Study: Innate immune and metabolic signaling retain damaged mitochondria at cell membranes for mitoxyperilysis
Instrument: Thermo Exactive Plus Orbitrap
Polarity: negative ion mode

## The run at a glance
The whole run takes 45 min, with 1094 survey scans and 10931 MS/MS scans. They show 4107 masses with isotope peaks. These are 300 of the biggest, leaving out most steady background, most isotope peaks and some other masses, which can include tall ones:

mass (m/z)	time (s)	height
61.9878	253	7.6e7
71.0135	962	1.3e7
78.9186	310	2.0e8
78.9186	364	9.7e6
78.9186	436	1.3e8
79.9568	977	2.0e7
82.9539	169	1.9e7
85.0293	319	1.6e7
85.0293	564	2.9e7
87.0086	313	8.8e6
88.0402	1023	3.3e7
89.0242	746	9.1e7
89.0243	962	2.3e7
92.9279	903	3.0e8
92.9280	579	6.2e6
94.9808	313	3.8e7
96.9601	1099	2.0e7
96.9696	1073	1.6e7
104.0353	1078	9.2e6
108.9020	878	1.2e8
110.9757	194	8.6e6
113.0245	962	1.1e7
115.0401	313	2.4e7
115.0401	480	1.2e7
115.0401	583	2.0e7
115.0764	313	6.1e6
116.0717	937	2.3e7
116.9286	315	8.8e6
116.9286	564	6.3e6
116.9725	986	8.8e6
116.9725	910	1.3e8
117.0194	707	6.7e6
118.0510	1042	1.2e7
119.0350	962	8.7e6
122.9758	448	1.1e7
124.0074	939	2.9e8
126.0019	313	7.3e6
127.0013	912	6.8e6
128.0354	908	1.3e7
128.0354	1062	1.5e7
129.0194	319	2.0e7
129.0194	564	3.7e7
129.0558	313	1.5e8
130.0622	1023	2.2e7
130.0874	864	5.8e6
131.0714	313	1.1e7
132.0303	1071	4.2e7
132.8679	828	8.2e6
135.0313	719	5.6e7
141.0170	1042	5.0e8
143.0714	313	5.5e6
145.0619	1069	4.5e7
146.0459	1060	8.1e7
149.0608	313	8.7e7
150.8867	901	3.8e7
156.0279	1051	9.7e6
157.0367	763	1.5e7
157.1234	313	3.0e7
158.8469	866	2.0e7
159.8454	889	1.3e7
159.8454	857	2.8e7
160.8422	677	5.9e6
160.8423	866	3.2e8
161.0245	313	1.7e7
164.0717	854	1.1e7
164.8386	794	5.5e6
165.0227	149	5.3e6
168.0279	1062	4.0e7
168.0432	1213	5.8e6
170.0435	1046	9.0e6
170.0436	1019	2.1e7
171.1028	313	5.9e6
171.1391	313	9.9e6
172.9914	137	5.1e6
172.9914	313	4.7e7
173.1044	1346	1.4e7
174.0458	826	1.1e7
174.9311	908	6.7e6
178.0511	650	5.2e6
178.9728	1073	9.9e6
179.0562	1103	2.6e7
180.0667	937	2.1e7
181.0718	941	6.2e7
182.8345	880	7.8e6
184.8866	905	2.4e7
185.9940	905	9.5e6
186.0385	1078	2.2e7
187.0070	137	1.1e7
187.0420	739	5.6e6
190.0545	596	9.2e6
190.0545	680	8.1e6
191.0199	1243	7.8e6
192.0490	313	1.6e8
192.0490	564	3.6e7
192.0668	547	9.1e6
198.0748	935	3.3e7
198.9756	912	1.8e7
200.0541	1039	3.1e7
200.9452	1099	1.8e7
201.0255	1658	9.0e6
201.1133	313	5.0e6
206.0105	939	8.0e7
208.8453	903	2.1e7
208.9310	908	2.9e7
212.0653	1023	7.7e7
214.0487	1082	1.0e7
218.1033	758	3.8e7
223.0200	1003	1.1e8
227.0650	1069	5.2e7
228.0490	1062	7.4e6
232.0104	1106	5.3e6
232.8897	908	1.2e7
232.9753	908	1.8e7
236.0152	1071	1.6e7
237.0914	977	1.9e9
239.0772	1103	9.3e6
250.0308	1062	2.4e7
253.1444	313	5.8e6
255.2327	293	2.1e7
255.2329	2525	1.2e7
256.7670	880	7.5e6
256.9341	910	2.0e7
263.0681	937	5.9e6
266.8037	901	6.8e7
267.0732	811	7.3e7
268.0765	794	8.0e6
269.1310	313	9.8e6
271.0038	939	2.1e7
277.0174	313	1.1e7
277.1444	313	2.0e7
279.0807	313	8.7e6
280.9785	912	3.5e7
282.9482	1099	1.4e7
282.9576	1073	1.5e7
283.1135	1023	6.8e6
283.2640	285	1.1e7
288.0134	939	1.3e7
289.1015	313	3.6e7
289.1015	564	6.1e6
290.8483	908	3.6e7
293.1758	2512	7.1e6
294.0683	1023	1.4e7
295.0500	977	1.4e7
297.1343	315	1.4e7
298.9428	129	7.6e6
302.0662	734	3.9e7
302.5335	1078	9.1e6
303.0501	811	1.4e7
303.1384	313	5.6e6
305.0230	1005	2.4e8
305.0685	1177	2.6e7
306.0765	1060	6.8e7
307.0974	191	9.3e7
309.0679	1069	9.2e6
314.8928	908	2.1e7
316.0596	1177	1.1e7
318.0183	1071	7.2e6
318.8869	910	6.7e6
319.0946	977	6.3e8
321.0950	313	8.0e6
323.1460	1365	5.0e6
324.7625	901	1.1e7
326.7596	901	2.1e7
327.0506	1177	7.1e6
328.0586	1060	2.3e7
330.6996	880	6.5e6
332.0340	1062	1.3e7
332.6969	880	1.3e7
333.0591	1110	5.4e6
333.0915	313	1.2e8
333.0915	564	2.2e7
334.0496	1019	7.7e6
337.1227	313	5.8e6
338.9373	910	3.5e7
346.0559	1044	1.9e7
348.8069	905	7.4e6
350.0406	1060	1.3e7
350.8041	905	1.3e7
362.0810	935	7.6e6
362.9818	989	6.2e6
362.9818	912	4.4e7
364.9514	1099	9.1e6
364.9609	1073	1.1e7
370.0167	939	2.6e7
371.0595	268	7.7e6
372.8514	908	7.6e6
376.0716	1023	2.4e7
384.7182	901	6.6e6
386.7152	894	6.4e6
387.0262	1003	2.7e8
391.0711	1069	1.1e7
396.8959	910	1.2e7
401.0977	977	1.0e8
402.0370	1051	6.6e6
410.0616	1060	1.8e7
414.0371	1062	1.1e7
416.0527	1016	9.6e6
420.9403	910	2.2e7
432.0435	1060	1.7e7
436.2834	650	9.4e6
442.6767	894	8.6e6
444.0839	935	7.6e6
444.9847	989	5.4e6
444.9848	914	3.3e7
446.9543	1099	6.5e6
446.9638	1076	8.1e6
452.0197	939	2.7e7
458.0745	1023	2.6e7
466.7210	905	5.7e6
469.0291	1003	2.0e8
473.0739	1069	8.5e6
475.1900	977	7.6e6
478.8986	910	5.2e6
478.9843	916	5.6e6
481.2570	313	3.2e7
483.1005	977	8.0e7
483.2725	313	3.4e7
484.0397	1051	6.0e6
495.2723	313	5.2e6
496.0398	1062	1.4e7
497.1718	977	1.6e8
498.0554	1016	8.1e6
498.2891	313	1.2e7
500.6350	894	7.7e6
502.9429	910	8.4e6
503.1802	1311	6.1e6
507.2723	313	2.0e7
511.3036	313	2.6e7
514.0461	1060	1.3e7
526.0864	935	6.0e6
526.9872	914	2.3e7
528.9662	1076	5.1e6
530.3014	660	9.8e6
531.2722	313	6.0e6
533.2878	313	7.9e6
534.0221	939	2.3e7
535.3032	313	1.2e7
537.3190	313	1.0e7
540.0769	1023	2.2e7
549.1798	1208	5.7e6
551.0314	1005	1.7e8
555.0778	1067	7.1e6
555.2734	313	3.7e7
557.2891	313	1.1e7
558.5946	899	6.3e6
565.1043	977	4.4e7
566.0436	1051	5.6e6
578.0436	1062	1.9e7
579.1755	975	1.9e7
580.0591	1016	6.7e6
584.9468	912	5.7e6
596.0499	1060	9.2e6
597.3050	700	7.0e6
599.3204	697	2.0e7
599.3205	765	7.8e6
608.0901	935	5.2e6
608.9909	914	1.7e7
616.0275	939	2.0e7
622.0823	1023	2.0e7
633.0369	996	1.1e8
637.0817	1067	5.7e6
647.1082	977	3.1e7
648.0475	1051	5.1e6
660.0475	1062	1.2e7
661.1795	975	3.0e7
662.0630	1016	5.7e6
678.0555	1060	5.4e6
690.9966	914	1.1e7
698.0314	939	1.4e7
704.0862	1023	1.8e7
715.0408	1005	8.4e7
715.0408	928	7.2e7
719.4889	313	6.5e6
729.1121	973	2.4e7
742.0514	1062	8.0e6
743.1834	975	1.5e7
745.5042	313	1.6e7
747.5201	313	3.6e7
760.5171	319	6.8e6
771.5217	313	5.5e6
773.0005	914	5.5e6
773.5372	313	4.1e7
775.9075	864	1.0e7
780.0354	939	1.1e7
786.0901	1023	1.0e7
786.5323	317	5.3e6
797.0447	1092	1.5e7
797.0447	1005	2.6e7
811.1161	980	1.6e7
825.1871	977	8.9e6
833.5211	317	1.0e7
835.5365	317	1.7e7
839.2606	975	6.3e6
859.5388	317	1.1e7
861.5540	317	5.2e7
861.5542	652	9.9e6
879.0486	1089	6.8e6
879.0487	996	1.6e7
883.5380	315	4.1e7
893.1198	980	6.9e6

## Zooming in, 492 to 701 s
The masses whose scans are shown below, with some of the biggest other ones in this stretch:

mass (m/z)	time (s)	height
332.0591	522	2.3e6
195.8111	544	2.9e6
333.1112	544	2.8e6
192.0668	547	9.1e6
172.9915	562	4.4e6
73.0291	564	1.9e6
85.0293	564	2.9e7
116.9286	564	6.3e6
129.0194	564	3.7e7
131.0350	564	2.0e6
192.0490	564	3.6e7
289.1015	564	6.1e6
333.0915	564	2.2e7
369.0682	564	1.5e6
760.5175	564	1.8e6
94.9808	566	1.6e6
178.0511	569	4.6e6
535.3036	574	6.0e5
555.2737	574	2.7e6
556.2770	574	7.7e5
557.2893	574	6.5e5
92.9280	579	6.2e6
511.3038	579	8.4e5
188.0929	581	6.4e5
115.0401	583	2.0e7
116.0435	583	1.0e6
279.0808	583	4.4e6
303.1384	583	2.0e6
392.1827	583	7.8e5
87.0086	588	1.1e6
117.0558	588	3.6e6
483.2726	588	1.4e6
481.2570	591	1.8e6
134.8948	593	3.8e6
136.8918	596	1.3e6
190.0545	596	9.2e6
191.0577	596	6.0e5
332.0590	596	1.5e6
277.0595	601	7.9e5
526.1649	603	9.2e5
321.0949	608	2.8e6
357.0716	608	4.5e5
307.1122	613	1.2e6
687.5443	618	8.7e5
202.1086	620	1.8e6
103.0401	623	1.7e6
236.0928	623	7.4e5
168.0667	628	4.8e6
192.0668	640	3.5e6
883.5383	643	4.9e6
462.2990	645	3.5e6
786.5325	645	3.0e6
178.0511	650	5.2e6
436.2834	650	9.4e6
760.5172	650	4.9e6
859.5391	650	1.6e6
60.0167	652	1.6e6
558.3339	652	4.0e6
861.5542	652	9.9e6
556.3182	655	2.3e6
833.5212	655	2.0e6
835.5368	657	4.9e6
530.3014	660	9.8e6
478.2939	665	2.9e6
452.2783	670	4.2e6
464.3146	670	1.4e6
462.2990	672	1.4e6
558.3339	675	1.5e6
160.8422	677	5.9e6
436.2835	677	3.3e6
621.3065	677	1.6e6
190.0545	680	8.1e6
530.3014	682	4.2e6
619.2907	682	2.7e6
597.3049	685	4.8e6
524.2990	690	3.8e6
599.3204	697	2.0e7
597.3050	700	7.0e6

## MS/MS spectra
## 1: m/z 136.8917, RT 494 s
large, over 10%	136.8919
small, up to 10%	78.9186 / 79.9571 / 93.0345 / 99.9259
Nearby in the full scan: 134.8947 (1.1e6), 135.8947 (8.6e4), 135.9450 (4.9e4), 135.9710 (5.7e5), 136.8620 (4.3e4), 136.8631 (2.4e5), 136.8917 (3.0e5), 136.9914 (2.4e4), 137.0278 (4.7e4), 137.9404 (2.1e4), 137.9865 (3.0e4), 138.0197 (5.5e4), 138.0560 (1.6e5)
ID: Likely inorganic or metal-containing ion. Confidence 0.80. The spectrum may be mixed.

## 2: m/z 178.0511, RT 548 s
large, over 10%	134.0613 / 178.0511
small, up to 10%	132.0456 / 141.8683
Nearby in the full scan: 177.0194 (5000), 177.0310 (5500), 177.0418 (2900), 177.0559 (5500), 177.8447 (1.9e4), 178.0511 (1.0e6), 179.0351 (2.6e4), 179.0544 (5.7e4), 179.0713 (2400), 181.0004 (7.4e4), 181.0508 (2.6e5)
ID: Tentatively Hippuric acid, O=C(O)CNC(=O)c1ccccc1 (C9H9NO3, [M-H]-). Confidence 0.64.
Structure candidates for C9H9NO3 [M-H]-, most likely first: Hippuric acid, O=C(O)CNC(=O)c1ccccc1 (0.64); none of these (0.36)
Peak formulas, by exact mass: 178.0511 C9H8NO3- precursor; 134.0613 C8H8NO-

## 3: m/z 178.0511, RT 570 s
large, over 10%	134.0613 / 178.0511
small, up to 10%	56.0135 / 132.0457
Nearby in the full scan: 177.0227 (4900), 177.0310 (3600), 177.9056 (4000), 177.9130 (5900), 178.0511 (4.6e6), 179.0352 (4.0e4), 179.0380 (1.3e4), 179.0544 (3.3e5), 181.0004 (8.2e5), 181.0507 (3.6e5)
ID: Tentatively Hippuric acid, O=C(O)CNC(=O)c1ccccc1 or a related isomer (C9H9NO3, [M-H]-). Confidence 0.69.
Structure candidates for C9H9NO3 [M-H]-, most likely first: Hippuric acid, O=C(O)CNC(=O)c1ccccc1 (0.35); none of these (0.65)
Peak formulas, by exact mass: 178.0511 C9H8NO3- precursor; 134.0613 C8H8NO-

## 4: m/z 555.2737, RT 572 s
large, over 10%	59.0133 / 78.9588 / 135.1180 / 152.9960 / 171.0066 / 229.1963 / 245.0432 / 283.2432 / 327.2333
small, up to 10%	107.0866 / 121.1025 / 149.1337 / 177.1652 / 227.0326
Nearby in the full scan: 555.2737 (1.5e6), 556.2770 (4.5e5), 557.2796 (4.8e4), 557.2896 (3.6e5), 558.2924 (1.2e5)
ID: Lipid: LPG 22:6 (C28H45O9P, [M-H]-).
Peak formulas, by exact mass: 327.2333 C22H31O2-; 283.2432 C21H31-; 245.0432 C6H14O8P-; 229.1963 C17H25-; 227.0326 C6H12O7P-; 177.1652 C13H21-; 171.0066 C3H8O6P-; 152.9960 C3H6O5P-; 149.1337 C11H17-; 135.1180 C10H15-; 121.1025 C9H13-; 107.0866 C8H11-; 78.9588 O3P-; 59.0133 C2H3O2-

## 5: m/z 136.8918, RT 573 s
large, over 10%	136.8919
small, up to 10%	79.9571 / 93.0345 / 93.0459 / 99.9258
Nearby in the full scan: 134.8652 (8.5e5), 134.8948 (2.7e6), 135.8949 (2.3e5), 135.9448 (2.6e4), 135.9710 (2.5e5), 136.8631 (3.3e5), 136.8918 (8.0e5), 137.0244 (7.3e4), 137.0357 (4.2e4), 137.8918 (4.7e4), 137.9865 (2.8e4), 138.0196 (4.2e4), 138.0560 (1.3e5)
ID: Likely inorganic or metal-containing ion. A better scan would help confirm this. Confidence 0.78.

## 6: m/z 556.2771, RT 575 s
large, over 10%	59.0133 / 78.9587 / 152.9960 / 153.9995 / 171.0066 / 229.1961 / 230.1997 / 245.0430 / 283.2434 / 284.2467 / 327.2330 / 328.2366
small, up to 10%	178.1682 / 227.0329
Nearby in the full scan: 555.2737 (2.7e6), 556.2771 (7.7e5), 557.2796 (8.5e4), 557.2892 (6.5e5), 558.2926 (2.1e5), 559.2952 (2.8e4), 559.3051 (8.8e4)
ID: Tentatively the lipid LPG 22:6 (C28H45O9P, [M-H]-). The selected precursor is its M+1 isotope peak. Confidence 0.56.

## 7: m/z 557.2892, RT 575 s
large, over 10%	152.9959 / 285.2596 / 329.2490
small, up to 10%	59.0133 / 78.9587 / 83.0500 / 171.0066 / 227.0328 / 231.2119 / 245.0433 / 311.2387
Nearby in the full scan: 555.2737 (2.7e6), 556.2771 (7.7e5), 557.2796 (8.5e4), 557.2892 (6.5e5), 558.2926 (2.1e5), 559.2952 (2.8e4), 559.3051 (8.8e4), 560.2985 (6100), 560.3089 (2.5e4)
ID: Level 3: LPG 22:5 | C28H47O9P | [M-H]-.
Peak formulas, by exact mass: 329.2490 C22H33O2-; 285.2596 C21H33-; 245.0433 C6H14O8P-; 171.0066 C3H8O6P-; 152.9959 C3H6O5P-; 78.9587 O3P-; 59.0133 C2H3O2-

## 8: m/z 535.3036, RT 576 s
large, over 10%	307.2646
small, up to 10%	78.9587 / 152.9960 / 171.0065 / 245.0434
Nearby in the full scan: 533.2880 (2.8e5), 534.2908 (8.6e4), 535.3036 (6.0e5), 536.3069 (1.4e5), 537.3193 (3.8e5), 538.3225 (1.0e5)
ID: Level 3: LPG 20:2 | C26H49O9P | [M-H]-.
Peak formulas, by exact mass: 307.2646 C20H35O2-; 152.9960 C3H6O5P-

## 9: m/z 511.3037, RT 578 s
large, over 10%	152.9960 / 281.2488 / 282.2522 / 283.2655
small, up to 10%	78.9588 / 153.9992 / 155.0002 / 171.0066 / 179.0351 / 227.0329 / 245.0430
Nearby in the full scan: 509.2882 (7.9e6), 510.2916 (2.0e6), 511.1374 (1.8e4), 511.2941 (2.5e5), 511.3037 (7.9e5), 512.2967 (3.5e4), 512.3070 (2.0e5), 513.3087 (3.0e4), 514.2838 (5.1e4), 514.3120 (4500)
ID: LPG 18:0, C24H49O9P, [M-H]-; lysophosphatidylglycerol by its class-specific fragments.
Peak formulas, by exact mass: 281.2488 C18H33O2-; 152.9960 C3H6O5P-

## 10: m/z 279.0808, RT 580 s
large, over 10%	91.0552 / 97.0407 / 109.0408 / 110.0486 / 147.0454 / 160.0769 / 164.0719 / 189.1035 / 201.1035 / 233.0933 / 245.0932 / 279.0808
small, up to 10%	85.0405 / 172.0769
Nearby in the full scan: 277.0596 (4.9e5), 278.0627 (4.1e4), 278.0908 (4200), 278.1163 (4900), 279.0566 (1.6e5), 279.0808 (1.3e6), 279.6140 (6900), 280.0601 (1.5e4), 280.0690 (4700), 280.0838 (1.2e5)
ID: Tentatively 3-phenyl-2-(1,3-thiazolidine-4-carbonylamino)propanoic acid, O=C(O)C(Cc1ccccc1)NC(=O)C1CSCN1 or a related isomer (C13H16N2O3S, [M-H]-). Confidence 0.61. Class: Carboxylic acids and derivatives.
Peak formulas, by exact mass: 279.0808 C13H15N2O3S- precursor; 245.0932 C13H13N2O3-; 233.0933 C12H13N2O3-; 201.1035 C12H13N2O-; 189.1035 C11H13N2O-; 172.0769 C11H10NO-; 164.0719 C9H10NO2-; 160.0769 C10H10NO-; 147.0454 C9H7O2-; 110.0486 C5H6N2O-•; 109.0408 C5H5N2O-; 97.0407 C4H5N2O-; 91.0552 C7H7-; 85.0405 C3H5N2O-

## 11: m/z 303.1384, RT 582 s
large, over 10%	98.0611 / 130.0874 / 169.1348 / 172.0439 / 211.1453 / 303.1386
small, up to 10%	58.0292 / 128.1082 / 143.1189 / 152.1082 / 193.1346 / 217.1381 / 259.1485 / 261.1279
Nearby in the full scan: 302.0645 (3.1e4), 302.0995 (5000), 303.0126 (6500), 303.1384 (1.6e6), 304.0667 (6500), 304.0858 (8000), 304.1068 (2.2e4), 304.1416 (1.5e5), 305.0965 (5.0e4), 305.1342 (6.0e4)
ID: Ion C13H23N2O4S-, likely [M-H]- of C13H24N2O4S; structure open. Confidence 1.00. Class: Carboxylic acids and derivatives.
Structure candidates for C13H24N2O4S [M-H]-, most likely first: N-acetyl-methionyl-isoleucine, CCC(C)C(NC(=O)C(CCSC)NC(C)=O)C(=O)O (0.15); N-acetyl-methionyl-leucine, CSCCC(NC(C)=O)C(=O)NC(CC(C)C)C(=O)O (0.11); none of these (0.74)
Peak formulas, by exact mass: 303.1386 C13H23N2O4S- precursor; 261.1279 C11H21N2O3S-; 217.1381 C10H21N2OS-; 211.1453 C11H19N2O2-; 172.0439 C7H10NO2S-; 169.1348 C9H17N2O-; 130.0874 C6H12NO2-; 98.0611 C5H8NO-; 58.0292 C2H4NO-

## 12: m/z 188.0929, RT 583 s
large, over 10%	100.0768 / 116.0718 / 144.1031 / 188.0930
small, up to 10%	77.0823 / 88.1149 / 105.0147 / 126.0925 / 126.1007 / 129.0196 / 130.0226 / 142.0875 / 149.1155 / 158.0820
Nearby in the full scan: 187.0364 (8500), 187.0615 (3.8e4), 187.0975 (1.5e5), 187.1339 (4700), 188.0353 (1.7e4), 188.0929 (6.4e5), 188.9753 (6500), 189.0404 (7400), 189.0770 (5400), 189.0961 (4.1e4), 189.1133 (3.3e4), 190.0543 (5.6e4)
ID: Neutral formula C8H15NO4 ([M-H]-); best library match N-Lactoyl-valine (N-Lac-Val), SMILES OC(C)C(O)=NC(C(=O)O)C(C)C. Compound class: Carboxylic acids and derivatives.
Peak formulas, by exact mass: 188.0930 C8H14NO4- precursor; 144.1031 C7H14NO2-; 142.0875 C7H12NO2-; 126.0925 C7H12NO-; 116.0718 C5H10NO2-; 100.0768 C5H10NO-

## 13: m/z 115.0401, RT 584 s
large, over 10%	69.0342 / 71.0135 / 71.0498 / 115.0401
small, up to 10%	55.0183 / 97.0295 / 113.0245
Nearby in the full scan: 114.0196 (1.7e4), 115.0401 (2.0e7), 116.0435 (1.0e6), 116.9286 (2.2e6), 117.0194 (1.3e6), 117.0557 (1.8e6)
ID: The ion is C5H7O3-. Confidence 1.00.
Peak formulas, by exact mass: 115.0401 C5H7O3- precursor; 97.0295 C5H5O2-; 71.0498 C4H7O-; 71.0135 C3H3O2-; 69.0342 C4H5O-

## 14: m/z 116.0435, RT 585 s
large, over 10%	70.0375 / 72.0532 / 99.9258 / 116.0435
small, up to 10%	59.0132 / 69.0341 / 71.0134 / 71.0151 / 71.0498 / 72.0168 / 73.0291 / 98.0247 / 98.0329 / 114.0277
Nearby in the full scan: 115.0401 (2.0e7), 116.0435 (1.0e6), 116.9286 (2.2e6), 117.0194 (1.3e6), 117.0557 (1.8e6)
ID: The ion is C5H7O3-. The selected precursor is its M+1 isotope peak.

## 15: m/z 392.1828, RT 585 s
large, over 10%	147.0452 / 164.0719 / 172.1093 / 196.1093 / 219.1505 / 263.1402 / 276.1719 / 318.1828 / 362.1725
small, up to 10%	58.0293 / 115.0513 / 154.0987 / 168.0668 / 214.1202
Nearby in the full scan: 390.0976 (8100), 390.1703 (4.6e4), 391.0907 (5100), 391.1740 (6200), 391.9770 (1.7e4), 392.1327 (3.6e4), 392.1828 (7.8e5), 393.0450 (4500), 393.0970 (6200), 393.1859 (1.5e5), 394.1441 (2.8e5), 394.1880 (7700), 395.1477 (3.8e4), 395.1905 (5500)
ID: Ion C19H26N3O6-, likely [M-H]- of C19H27N3O6; structure open. Confidence 1.00. Class: Polypeptides.
Structure candidates for C19H27N3O6 [M-H]-, most likely first: CC(=O)NC(CO)C(=O)NC(C(=O)NC(Cc1ccccc1)C(=O)O)C(C)C (in silico) (0.23); none of these (0.77)
Peak formulas, by exact mass: 362.1725 C18H24N3O5-; 318.1828 C17H24N3O3-; 276.1719 C15H22N3O2-; 263.1402 C14H19N2O3-; 219.1505 C13H19N2O-; 214.1202 C9H16N3O3-; 196.1093 C9H14N3O2-; 172.1093 C7H14N3O2-; 168.0668 C8H10NO3-; 164.0719 C9H10NO2-; 154.0987 C7H12N3O-; 147.0452 C9H7O2-; 115.0513 C4H7N2O2-; 58.0293 C2H4NO-

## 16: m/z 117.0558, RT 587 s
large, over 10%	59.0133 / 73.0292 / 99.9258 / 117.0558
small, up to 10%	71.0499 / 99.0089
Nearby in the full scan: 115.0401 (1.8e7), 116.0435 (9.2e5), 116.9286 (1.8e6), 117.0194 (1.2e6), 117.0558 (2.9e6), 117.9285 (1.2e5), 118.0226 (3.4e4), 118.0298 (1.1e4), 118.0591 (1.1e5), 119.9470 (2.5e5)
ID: The ion is C5H9O3-. Confidence 1.00.
Peak formulas, by exact mass: 117.0558 C5H9O3- precursor; 73.0292 C3H5O2-; 71.0499 C4H7O-; 59.0133 C2H3O2-

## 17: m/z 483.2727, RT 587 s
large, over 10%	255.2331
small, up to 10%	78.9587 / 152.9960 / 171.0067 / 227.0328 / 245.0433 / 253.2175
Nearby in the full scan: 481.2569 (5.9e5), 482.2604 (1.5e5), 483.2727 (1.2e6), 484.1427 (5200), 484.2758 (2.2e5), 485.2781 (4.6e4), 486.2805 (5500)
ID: Fragments are those of a lysophosphatidylglycerol. Mass fits LPG 16:0, C22H45O9P, as [M-H]-.
Peak formulas, by exact mass: 255.2331 C16H31O2-; 152.9960 C3H6O5P-

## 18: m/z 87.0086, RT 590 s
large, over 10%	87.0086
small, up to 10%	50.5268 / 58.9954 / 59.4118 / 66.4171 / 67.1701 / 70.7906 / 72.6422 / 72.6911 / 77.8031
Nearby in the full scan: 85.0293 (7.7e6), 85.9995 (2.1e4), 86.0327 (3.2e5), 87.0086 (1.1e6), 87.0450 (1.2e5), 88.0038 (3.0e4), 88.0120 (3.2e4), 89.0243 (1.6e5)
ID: Ion formula probably C3H3O3-. This ion alone may not settle the call.

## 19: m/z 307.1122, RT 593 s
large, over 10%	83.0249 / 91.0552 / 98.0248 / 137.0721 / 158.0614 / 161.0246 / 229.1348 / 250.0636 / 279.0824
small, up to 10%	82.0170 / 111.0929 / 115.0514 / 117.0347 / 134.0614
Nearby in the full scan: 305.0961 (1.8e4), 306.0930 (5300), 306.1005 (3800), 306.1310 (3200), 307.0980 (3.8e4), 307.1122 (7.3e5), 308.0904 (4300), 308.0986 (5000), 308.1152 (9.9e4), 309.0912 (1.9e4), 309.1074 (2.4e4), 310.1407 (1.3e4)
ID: Tentatively benzylpenilloic acid, CC1(C)SC(CNC(=O)Cc2ccccc2)NC1C(=O)O (C15H20N2O3S, [M-H]-). Confidence 0.56. Class: Carboxylic acids and derivatives.
Structure candidates for C15H20N2O3S [M-H]-, most likely first: benzylpenilloic acid, CC1(C)SC(CNC(=O)Cc2ccccc2)NC1C(=O)O (0.56); CC1(C)CNC(C(NC(=O)Cc2ccccc2)C(=O)O)S1 (0.03); none of these (0.41)
Peak formulas, by exact mass: 229.1348 C14H17N2O-; 161.0246 C9H5O3-; 158.0614 C10H8NO-; 137.0721 C7H9N2O-; 134.0614 C8H8NO-; 117.0347 C8H5O-; 98.0248 C4H4NO2-; 91.0552 C7H7-; 83.0249 C3H3N2O-

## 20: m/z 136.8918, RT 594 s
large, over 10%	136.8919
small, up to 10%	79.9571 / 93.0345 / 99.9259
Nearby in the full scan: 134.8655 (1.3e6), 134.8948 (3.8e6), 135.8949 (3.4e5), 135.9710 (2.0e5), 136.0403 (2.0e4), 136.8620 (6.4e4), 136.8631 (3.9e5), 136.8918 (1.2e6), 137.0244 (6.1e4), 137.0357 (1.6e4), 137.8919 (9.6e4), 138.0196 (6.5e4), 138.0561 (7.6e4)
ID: Likely inorganic or metal-containing ion. A better scan would help confirm this. Confidence 0.78.

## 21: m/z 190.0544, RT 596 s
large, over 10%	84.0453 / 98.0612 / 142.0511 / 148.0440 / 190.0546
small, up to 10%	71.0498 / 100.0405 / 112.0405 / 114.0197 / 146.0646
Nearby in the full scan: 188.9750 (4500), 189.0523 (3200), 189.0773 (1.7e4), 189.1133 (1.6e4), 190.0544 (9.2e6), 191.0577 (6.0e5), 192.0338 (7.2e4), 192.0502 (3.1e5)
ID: C7H13NO3S, seen as [M-H]-. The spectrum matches N-acetyl-dl-methionine, CSCCC(N=C(C)O)C(=O)O (MSI level 2). Compound class: Organic acids and derivatives > Carboxylic acids and derivatives.
Peak formulas, by exact mass: 190.0546 C7H12NO3S- precursor; 148.0440 C5H10NO2S-; 146.0646 C6H12NOS-; 142.0511 C6H8NO3-; 112.0405 C5H6NO2-; 100.0405 C4H6NO2-; 98.0612 C5H8NO-; 84.0453 C4H6NO-

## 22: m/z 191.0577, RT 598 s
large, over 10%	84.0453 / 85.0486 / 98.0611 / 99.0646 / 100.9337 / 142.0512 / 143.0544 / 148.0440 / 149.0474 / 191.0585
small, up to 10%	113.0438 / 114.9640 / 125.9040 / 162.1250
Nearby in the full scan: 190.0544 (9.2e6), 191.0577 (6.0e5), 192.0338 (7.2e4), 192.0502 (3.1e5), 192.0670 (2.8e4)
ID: The ion is C7H12NO3S-. The selected precursor is its M+1 isotope peak.

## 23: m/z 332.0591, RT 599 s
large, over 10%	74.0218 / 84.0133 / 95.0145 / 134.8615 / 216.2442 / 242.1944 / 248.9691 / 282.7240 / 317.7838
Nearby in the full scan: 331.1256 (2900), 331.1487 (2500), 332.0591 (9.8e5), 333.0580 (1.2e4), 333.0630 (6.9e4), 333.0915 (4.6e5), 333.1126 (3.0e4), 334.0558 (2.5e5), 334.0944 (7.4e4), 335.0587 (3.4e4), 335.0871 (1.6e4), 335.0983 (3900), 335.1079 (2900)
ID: Ion formula probably C11H15ClN5O3S-. A better scan would help confirm this. Some main peaks are unassigned, so the spectrum may be mixed.

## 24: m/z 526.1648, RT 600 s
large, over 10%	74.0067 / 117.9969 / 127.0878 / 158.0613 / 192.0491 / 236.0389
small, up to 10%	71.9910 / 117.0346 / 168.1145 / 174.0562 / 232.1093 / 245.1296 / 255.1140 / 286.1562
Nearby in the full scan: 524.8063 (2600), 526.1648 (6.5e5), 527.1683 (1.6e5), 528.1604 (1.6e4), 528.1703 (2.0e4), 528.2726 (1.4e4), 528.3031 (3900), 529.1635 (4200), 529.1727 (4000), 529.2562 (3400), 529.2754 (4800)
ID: Ion C26H28N3O7S-, likely [M-H]- of C26H29N3O7S; structure open. Confidence 0.76.
Peak formulas, by exact mass: 286.1562 C16H20N3O2-; 255.1140 C15H15N2O2-; 245.1296 C14H17N2O2-; 236.0389 C11H10NO3S-; 232.1093 C12H14N3O2-; 192.0491 C10H10NOS-; 174.0562 C10H8NO2-; 168.1145 C8H14N3O-; 158.0613 C10H8NO-; 127.0878 C6H11N2O-; 117.9969 C3H4NO2S-; 117.0346 C8H5O-; 74.0067 C2H4NS-

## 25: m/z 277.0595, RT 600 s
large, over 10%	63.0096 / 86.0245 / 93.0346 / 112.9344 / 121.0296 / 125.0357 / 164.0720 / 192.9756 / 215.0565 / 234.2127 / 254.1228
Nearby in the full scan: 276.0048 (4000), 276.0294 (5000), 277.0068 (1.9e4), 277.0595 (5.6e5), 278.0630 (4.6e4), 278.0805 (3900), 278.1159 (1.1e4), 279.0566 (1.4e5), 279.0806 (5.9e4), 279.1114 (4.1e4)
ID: Likely Thymidine, Cc1cn(C2CC(O)C(CO)O2)c(=O)[nH]c1=O (C10H14N2O5, [M+Cl]-). A better scan would help confirm this. Confidence 0.83.
Structure candidates for C10H14N2O5 [M+Cl]-, most likely first: Thymidine, Cc1cn(C2CC(O)C(CO)O2)c(=O)[nH]c1=O (0.83); none of these (0.17)
Peak formulas, by exact mass: 164.0720 C9H10NO2-; 125.0357 C5H5N2O2- (piece *n1cc(C)c(=O)[nH]c1=O); 121.0296 C7H5O2-; 93.0346 C6H5O-; 86.0245 C3H4NO2-; 63.0096 CH3O3-

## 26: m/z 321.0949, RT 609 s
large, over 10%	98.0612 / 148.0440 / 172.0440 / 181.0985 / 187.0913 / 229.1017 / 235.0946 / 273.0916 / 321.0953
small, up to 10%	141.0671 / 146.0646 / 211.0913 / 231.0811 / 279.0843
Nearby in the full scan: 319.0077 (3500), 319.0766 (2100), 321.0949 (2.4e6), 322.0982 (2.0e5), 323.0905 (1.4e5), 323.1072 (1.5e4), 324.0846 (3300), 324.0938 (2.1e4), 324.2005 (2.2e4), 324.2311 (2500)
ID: [M-H]- of C12H22N2O4S2; probably CSCCC(NC(=O)C(CCSC)NC(C)=O)C(=O)O or a near isomer. Confidence 0.76. Class: Carboxylic acids and derivatives.
Peak formulas, by exact mass: 321.0953 C12H21N2O4S2- precursor; 279.0843 C10H19N2O3S2-; 273.0916 C11H17N2O4S-; 235.0946 C9H19N2OS2-; 231.0811 C9H15N2O3S-; 229.1017 C10H17N2O2S-; 211.0913 C10H15N2OS-; 187.0913 C8H15N2OS-; 181.0985 C9H13N2O2-; 172.0440 C7H10NO2S-; 148.0440 C5H10NO2S-; 146.0646 C6H12NOS-; 141.0671 C6H9N2O2-; 98.0612 C5H8NO-

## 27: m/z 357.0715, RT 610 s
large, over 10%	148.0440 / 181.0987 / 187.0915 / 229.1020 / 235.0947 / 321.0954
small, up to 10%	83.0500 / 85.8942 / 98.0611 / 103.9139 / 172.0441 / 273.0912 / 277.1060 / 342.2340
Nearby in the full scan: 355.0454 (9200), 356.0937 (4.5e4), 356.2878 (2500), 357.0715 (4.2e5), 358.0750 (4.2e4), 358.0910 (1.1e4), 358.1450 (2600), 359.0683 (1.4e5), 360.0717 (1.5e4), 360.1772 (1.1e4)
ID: Elutes with scan 26, and the two masses fit one molecule, C12H22N2O4S2, as [M-H]- there and [M+Cl]- here. [M+Cl]- of C12H22N2O4S2; probably CSCCC(NC(=O)C(CCSC)NC(C)=O)C(=O)O or a near isomer. Confidence 0.72. Class: Carboxylic acids and derivatives.
Peak formulas, by exact mass: 321.0954 C12H21N2O4S2-; 277.1060 C11H21N2O2S2-; 273.0912 C11H17N2O4S-; 235.0947 C9H19N2OS2-; 229.1020 C10H17N2O2S-; 187.0915 C8H15N2OS-; 181.0987 C9H13N2O2-; 172.0441 C7H10NO2S-; 148.0440 C5H10NO2S-; 98.0611 C5H8NO-

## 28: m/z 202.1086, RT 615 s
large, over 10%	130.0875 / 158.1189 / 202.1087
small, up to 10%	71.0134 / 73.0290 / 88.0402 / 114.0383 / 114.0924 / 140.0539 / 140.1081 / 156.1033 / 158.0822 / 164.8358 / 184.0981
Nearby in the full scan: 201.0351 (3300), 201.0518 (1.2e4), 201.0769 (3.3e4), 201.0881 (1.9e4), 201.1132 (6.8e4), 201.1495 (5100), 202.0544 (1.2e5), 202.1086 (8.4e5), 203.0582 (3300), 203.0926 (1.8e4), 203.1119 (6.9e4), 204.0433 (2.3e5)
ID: Ion C9H16NO4-, likely [M-H]- of C9H17NO4; structure open. Confidence 1.00. Class: Carboxylic acids and derivatives.
Structure candidates for C9H17NO4 [M-H]-, most likely first: N-Lactoyl-leucine (N-Lac-Leu), CC(C)CC(NC(=O)C(C)O)C(=O)O (0.15); N-Lactoyl-isoleucine (N-Lac-Ile), CCC(C)C(NC(=O)C(C)O)C(=O)O (in silico) (0.04); none of these (0.81)
Peak formulas, by exact mass: 202.1087 C9H16NO4- precursor; 158.1189 C8H16NO2-; 140.1081 C8H14NO-; 130.0875 C6H12NO2-; 114.0924 C6H12NO-; 71.0134 C3H3O2-

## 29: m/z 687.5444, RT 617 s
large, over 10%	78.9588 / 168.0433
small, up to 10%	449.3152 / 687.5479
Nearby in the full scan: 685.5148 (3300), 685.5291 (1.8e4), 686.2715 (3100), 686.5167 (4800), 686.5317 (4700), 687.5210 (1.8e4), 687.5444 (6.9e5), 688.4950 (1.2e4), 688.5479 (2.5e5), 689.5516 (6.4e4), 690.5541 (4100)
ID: Ion C38H76N2O6P-, likely [M-H]- of C38H77N2O6P; structure open. Confidence 0.77.
Structure candidates for C38H77N2O6P [M-H]-, most likely first: CCCCCCCCCCCCCC=CC(O)C(COP(=O)(O)OCCN(C)C)NC(=O)CCCCCCCCCCCCCCC (0.21); none of these (0.79)
Peak formulas, by exact mass: 687.5479 C38H76N2O6P- precursor; 168.0433 C4H11NO4P-; 78.9588 O3P-

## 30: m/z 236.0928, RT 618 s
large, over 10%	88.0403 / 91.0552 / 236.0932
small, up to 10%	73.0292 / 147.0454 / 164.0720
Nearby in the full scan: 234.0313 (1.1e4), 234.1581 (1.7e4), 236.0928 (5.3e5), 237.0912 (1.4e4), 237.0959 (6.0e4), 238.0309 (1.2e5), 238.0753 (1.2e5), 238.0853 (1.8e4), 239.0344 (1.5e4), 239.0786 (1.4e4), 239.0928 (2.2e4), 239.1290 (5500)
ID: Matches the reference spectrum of N-lactoyl-phenylalanine. Formula C12H15NO4, ion [M-H]-, structure CC(O)C(=O)NC(Cc1ccccc1)C(=O)O. (Carboxylic acids and derivatives).
Peak formulas, by exact mass: 236.0932 C12H14NO4- precursor; 164.0720 C9H10NO2- (piece *NC(Cc1ccccc1)C(=O)O); 147.0454 C9H7O2- (piece *C(Cc1ccccc1)C(=O)O); 91.0552 C7H7- (piece *Cc1ccccc1); 88.0403 C3H6NO2-; 73.0292 C3H5O2-

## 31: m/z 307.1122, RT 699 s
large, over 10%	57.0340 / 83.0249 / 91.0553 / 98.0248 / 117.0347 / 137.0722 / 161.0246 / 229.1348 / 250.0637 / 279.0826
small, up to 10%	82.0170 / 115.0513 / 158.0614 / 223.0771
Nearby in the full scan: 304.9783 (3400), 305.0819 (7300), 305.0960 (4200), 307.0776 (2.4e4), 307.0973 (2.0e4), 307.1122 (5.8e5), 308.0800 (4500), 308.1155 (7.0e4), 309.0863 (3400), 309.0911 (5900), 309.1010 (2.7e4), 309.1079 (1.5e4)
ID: Tentatively benzylpenilloic acid, CC1(C)SC(CNC(=O)Cc2ccccc2)NC1C(=O)O (C15H20N2O3S, [M-H]-). Confidence 0.54. Class: Carboxylic acids and derivatives.
Structure candidates for C15H20N2O3S [M-H]-, most likely first: benzylpenilloic acid, CC1(C)SC(CNC(=O)Cc2ccccc2)NC1C(=O)O (0.54); CC1(C)CNC(C(NC(=O)Cc2ccccc2)C(=O)O)S1 (0.03); none of these (0.43)
Peak formulas, by exact mass: 229.1348 C14H17N2O-; 161.0246 C9H5O3-; 137.0722 C7H9N2O-; 117.0347 C8H5O-; 98.0248 C4H4NO2-; 91.0553 C7H7-; 83.0249 C3H3N2O-; 57.0340 C3H5O-

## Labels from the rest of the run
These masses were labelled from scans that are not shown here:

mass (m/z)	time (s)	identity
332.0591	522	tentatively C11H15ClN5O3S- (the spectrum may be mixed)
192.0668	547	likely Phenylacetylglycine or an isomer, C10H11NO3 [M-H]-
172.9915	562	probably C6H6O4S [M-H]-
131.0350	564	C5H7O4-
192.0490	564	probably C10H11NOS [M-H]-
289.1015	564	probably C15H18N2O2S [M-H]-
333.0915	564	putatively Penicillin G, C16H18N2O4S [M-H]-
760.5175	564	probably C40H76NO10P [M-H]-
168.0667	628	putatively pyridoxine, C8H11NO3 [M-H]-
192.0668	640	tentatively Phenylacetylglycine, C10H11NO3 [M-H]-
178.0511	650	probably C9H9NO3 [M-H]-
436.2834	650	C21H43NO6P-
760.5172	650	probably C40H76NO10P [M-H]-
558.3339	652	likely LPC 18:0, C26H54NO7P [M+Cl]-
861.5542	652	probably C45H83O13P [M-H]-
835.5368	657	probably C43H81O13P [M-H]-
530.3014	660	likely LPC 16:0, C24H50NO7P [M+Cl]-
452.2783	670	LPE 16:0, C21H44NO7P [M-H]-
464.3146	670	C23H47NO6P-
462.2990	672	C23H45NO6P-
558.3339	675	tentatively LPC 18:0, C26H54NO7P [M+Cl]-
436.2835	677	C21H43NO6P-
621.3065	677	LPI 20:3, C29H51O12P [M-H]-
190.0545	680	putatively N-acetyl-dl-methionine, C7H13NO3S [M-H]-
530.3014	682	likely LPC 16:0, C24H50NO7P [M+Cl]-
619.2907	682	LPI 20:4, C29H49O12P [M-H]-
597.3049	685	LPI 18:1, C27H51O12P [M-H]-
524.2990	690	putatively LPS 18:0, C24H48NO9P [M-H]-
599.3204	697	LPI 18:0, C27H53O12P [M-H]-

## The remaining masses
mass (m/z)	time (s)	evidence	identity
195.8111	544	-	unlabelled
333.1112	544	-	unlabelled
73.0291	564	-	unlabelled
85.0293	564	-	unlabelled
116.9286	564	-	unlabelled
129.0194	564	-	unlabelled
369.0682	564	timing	probably [M+Cl]- of the molecule that gives 333.0915 (putatively Penicillin G)
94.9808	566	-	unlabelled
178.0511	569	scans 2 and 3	tentatively Hippuric acid, C9H9NO3 [M-H]-
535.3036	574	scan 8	LPG 20:2, C26H49O9P [M-H]-
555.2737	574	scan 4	LPG 22:6, C28H45O9P [M-H]-
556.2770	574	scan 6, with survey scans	probably an isotope peak of 555.2737
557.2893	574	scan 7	LPG 22:5, C28H47O9P [M-H]-
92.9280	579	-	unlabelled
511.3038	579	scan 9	LPG 18:0, C24H49O9P [M-H]-
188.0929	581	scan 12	putatively N-Lactoyl-valine (N-Lac-Val), C8H15NO4 [M-H]-
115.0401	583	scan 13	C5H7O3-
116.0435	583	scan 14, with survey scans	probably an isotope peak of 115.0401
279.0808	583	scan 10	tentatively 3-phenyl-2-(1,3-thiazolidine-4-carbonylamino)propanoic acid or an isomer, C13H16N2O3S [M-H]-
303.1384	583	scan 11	probably C13H24N2O4S [M-H]-
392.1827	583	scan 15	probably C19H27N3O6 [M-H]-
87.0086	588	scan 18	tentatively C3H3O3-
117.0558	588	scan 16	C5H9O3-
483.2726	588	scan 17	LPG 16:0, C22H45O9P [M-H]-
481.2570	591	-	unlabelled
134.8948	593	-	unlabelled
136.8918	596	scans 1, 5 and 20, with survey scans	probably an isotope peak of 134.8948
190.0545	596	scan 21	putatively N-acetyl-dl-methionine, C7H13NO3S [M-H]-
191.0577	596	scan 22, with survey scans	probably an isotope peak of 190.0545
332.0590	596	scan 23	tentatively C11H15ClN5O3S- (the spectrum may be mixed)
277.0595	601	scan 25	likely Thymidine, C10H14N2O5 [M+Cl]-
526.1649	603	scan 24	probably C26H29N3O7S [M-H]-
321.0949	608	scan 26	likely CSCCC(NC(=O)C(CCSC)NC(C)=O)C(=O)O or an isomer, C12H22N2O4S2 [M-H]-
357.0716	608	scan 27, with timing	probably [M+Cl]- of the molecule that gives 321.0949 (likely CSCCC(NC(=O)C(CCSC)NC(C)=O)C(=O)O or an isomer)
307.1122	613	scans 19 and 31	tentatively benzylpenilloic acid, C15H20N2O3S [M-H]-
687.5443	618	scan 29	probably C38H77N2O6P [M-H]-
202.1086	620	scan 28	probably C9H17NO4 [M-H]-
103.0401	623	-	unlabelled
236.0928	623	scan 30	putatively N-lactoyl-phenylalanine, C12H15NO4 [M-H]-
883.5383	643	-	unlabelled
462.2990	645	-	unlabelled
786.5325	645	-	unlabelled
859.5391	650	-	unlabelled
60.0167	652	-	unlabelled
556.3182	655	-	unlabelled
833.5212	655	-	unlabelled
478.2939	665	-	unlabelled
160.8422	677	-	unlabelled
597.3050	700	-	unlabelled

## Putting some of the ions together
- At 564 s, 2 masses probably come from one molecule, putatively Penicillin G (C16H18N2O4S): 333.0915 [M-H]- and 369.0682 [M+Cl]-.
- At 608 s, 2 masses probably come from one molecule, likely CSCCC(NC(=O)C(CCSC)NC(C)=O)C(=O)O or an isomer (C12H22N2O4S2): 321.0949 [M-H]- and 357.0716 [M+Cl]-.